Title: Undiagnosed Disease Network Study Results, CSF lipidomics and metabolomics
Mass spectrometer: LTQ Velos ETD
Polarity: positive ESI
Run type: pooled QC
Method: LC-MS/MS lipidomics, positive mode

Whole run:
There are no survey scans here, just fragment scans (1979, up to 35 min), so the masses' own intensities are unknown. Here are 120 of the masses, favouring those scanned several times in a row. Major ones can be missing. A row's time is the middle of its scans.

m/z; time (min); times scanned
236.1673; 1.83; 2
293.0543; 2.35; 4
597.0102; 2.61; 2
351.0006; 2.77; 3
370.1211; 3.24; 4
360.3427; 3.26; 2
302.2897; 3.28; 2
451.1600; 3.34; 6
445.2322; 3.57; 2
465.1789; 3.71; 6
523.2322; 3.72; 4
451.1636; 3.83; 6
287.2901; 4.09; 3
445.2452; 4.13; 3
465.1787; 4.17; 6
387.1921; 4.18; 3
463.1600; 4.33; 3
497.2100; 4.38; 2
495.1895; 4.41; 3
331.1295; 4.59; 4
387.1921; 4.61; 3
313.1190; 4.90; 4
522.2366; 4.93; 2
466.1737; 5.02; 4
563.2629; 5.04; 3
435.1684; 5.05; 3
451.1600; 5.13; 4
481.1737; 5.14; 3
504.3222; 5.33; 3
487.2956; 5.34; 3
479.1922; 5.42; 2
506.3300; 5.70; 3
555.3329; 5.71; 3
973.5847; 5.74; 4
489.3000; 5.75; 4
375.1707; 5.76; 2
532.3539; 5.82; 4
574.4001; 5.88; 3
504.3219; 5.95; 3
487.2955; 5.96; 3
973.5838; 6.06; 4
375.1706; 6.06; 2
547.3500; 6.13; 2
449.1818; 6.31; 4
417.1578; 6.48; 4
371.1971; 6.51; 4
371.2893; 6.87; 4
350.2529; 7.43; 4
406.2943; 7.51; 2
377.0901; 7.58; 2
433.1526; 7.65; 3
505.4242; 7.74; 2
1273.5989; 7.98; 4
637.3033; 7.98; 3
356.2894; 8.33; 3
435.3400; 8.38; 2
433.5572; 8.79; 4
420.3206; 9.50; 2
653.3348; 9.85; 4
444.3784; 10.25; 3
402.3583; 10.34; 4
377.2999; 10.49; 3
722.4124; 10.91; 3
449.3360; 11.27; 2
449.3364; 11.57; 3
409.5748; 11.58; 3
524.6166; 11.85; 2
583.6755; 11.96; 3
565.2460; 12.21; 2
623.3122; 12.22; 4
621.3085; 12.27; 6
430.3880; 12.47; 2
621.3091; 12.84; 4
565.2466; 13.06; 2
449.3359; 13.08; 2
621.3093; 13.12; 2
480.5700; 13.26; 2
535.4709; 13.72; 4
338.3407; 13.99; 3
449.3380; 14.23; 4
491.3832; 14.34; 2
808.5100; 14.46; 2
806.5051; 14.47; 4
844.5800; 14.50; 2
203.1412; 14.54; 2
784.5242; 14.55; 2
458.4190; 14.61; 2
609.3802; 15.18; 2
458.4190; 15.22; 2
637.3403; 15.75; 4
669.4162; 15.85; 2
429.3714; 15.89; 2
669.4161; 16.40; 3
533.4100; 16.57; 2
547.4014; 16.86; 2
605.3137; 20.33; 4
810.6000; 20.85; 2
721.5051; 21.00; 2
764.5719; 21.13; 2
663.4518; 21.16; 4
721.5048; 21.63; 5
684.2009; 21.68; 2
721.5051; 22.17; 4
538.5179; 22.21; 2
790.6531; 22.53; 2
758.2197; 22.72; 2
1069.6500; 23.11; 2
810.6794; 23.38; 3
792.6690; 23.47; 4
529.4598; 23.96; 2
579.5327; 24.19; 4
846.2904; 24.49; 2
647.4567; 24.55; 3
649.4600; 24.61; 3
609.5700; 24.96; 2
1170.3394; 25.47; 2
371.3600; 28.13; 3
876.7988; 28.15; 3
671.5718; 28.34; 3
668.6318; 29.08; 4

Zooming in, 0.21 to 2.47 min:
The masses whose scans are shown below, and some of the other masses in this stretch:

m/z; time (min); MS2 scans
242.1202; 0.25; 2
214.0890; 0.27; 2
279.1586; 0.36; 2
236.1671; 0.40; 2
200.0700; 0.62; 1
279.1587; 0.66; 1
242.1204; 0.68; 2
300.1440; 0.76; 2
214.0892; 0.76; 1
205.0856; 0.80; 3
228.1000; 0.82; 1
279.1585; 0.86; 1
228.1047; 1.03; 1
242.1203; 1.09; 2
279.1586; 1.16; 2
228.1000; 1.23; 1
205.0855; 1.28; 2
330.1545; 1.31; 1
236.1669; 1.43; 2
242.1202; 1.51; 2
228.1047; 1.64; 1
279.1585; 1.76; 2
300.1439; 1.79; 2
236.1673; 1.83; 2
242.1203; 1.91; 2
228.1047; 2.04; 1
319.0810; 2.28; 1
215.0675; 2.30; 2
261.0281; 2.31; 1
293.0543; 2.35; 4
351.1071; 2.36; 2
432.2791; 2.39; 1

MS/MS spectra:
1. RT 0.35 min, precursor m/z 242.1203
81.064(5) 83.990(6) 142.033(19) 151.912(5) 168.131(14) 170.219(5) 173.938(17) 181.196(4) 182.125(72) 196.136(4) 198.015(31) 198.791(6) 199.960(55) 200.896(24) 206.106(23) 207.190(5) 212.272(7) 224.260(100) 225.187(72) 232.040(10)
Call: Ion formula probably C12H20NO2S+. A better scan would help confirm this. Some main peaks are unassigned, so the spectrum may be mixed.

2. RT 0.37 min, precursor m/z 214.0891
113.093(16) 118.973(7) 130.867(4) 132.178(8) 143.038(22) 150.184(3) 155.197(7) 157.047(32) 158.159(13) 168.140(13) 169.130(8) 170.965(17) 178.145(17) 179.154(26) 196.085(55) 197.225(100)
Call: Ion formula probably C10H16NO2S+. A better scan would help confirm this. Some main peaks are unassigned, so the spectrum may be mixed.

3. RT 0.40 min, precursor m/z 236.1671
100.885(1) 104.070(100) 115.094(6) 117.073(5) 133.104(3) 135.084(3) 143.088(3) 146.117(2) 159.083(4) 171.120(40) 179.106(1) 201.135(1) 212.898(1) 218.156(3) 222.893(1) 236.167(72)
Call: Candidate ion formulas, none certain: C11H26NO2S+ 0.86. If right, neutral C11H25NO2S, [M+H]+. Assuming C11H26NO2S+: fragments: 171.120 C10H19S+, 159.083 C8H15OS+, 117.073 C6H13S+, 104.070 C4H10NO2+. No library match.

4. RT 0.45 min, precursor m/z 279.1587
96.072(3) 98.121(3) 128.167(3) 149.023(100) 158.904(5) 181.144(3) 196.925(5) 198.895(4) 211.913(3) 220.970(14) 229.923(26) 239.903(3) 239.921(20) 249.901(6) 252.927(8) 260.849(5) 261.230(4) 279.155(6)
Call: Likely formula C16H22O4 ([M+H]+, ion C16H23O4+). Confidence 0.83. Likely class: Benzene and substituted derivatives. A better scan would help confirm this.
Peak formulas, by exact mass: 149.023: C8H5O3+

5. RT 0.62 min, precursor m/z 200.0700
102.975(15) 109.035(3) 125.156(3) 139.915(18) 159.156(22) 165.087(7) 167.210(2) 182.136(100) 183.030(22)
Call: Ion formula probably C12H10NO2+. Some main peaks are unassigned, so the spectrum may be mixed.

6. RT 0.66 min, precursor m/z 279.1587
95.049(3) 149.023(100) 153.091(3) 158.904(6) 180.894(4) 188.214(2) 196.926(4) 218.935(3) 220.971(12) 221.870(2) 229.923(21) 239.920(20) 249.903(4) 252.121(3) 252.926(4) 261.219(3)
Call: Likely formula C16H22O4 ([M+H]+, ion C16H23O4+). A better scan would help confirm this. Confidence 0.93.
Peak formulas, by exact mass: 149.023: C8H5O3+

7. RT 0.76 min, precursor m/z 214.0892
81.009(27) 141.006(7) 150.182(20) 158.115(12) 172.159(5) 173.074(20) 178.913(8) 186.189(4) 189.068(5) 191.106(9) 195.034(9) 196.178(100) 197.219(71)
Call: Ion formula probably C10H16NO2S+. A better scan would help confirm this. Some main peaks are unassigned, so the spectrum may be mixed.

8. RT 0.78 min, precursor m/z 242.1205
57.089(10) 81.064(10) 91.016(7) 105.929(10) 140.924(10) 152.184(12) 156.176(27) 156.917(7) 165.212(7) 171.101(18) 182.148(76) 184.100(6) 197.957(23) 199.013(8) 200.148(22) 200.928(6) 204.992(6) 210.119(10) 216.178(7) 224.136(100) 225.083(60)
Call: Ion formula probably C12H20NO2S+. A better scan would help confirm this. Some main peaks are unassigned, so the spectrum may be mixed.

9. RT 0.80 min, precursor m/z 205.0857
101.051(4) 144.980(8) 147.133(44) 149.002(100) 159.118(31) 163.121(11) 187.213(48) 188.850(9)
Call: Ion formula probably C12H13O3+. A better scan would help confirm this. Some main peaks are unassigned, so the spectrum may be mixed.

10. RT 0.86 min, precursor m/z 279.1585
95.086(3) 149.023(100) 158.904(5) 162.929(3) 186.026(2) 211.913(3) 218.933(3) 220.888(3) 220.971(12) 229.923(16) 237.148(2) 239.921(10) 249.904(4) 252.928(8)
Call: Likely formula C16H22O4 ([M+H]+, ion C16H23O4+). Confidence 0.84. Likely class: Benzene and substituted derivatives. A better scan would help confirm this.
Peak formulas, by exact mass: 149.023: C8H5O3+

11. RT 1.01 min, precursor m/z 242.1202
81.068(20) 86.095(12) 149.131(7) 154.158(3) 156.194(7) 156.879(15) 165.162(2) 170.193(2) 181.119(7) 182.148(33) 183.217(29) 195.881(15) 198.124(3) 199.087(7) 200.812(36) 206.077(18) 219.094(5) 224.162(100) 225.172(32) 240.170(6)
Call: Ion formula probably C12H20NO2S+. A better scan would help confirm this. Some main peaks are unassigned, so the spectrum may be mixed.

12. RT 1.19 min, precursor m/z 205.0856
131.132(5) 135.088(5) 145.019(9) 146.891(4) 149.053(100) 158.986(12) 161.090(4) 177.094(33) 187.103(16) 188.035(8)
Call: Ion formula probably C12H13O3+. A better scan would help confirm this. Some main peaks are unassigned, so the spectrum may be mixed.

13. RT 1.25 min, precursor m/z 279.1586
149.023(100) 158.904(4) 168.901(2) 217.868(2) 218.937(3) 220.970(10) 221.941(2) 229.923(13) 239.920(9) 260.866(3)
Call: Likely formula C16H22O4 ([M+H]+, ion C16H23O4+). Confidence 0.84. Likely class: Benzene and substituted derivatives. A better scan would help confirm this.
Ranked candidates for C16H22O4 [M+H]+: Dibutyl phthalate, CCCCOC(=O)c1ccccc1C(=O)OCCCC (0.09) | Diisobutyl phthalate, CC(C)COC(=O)c1ccccc1C(=O)OCC(C)C (0.03) | none of these (0.88)
Peak formulas, by exact mass: 149.023: C8H5O3+

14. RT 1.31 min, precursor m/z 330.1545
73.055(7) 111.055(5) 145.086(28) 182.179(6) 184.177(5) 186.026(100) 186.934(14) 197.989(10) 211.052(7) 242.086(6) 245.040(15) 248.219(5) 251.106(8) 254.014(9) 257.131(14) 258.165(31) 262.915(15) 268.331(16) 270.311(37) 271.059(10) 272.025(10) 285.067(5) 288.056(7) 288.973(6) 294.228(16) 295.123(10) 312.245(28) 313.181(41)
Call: By mass alone: 145.086 C7H13O3+, 111.055 C5H7N2O+. No formula scored well. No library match.

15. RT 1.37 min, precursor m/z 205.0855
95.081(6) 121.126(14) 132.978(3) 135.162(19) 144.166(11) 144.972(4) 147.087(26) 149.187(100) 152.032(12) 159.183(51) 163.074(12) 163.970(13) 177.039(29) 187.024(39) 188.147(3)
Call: Ion formula probably C12H13O3+. A better scan would help confirm this. Some main peaks are unassigned, so the spectrum may be mixed.

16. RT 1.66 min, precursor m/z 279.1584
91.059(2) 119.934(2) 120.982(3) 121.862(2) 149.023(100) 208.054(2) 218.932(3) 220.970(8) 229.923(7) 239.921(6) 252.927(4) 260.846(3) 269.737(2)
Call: Likely formula C16H22O4 ([M+H]+, ion C16H23O4+). Confidence 0.89. Likely class: Benzene and substituted derivatives. A better scan would help confirm this.
Ranked candidates for C16H22O4 [M+H]+: Dibutyl phthalate, CCCCOC(=O)c1ccccc1C(=O)OCCCC (0.26) | Diisobutyl phthalate, CC(C)COC(=O)c1ccccc1C(=O)OCC(C)C (0.05) | Octyl hydrogen phthalate, CCCCCCCCOC(=O)c1ccccc1C(=O)O (0.05) | Butyl isobutyl phthalate, CCCCOC(=O)c1ccccc1C(=O)OCC(C)C (0.03) | none of these (0.61)
Peak formulas, by exact mass: 149.023: C8H5O3+

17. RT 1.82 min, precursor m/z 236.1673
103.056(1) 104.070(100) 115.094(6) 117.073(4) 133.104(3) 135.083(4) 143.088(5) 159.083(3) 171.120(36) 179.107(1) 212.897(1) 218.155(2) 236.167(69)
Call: Candidate ion formulas, none certain: C11H26NO2S+ 0.87. If right, neutral C11H25NO2S, [M+H]+. Assuming C11H26NO2S+: fragments: 171.120 C10H19S+, 143.088 C8H15S+, 135.083 C6H15OS+, 117.073 C6H13S+, 104.070 C4H10NO2+. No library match.

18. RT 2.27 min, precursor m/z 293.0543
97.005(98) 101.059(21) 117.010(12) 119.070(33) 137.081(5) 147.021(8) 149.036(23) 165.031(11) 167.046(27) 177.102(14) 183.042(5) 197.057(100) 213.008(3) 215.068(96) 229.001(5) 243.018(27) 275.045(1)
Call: Candidate ion formulas, none certain: C7H19O8P2+ 0.65; C12H15NaO5P+ 0.10. If right, neutral C7H18O8P2, [M+H]+. Assuming C7H19O8P2+: assigned product ions: 243.018 C6H13O6P2+, 229.001 C5H11O6P2+, 197.057 C6H14O5P+, 183.042 C5H12O5P+, 167.046 C5H12O4P+, 165.031 C5H10O4P+, 149.036 C5H10O3P+, 147.021 C5H8O3P+, 137.081 C5H13O4+, 119.070 C5H11O3+, 101.059 C5H9O2+, 97.005 CH6O3P+. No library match.

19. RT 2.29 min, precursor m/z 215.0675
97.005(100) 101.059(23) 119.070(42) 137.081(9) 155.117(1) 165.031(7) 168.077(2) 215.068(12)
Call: Ion formula probably C6H16O6P+. Confidence 0.68. Likely class: Organic phosphonic acids and derivatives.
Peak formulas, by exact mass: 97.005: CH6O3P+ | 101.059: C5H9O2+ | 119.070: C5H11O3+ | 165.031: C5H10O4P+ | 215.068: C6H16O6P+ (precursor)

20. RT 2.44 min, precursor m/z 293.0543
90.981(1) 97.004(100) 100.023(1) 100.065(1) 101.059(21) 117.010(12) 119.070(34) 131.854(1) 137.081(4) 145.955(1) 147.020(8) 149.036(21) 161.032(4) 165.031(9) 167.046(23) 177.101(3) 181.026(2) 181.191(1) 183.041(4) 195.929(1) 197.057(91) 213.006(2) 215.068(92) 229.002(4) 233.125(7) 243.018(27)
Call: By mass alone: 119.070 C5H11O3+, 101.059 C5H9O2+. Candidate ion formulas, none certain: C7H19O8P2+ 0.21. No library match.

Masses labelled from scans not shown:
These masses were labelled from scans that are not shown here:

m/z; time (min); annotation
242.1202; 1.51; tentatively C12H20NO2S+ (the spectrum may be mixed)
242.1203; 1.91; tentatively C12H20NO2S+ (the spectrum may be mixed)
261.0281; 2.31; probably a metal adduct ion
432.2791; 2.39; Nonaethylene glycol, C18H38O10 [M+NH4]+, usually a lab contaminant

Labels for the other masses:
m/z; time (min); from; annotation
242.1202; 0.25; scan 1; tentatively C12H20NO2S+ (the spectrum may be mixed)
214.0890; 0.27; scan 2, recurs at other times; tentatively C10H16NO2S+ (the spectrum may be mixed) (perhaps background, or a peak's tail)
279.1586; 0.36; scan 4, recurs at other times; probably C16H22O4 [M+H]+ (perhaps background, or a peak's tail)
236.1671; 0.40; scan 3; not assigned
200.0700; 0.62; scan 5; tentatively C12H10NO2+ (the spectrum may be mixed)
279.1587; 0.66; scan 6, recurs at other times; probably C16H22O4 [M+H]+ (perhaps background, or a peak's tail)
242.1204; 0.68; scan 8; tentatively C12H20NO2S+ (the spectrum may be mixed)
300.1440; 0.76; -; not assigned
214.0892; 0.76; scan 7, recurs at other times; tentatively C10H16NO2S+ (the spectrum may be mixed) (perhaps background, or a peak's tail)
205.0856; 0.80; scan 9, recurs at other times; tentatively C12H13O3+ (the spectrum may be mixed) (perhaps background, or a peak's tail)
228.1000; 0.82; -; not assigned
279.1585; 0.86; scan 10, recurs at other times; probably C16H22O4 [M+H]+ (perhaps background, or a peak's tail)
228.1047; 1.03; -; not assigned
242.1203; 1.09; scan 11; tentatively C12H20NO2S+ (the spectrum may be mixed)
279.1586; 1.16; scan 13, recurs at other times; probably C16H22O4 [M+H]+ (perhaps background, or a peak's tail)
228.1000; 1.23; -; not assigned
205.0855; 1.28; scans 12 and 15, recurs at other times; tentatively C12H13O3+ (the spectrum may be mixed) (perhaps background, or a peak's tail)
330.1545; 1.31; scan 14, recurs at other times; not assigned (perhaps background, or a peak's tail)
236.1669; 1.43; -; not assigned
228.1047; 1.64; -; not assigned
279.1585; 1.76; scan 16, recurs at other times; probably C16H22O4 [M+H]+ (perhaps background, or a peak's tail)
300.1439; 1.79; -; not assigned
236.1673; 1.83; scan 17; not assigned
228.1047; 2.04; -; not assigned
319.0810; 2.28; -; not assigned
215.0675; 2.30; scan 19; tentatively C6H16O6P+
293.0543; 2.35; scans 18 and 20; not assigned
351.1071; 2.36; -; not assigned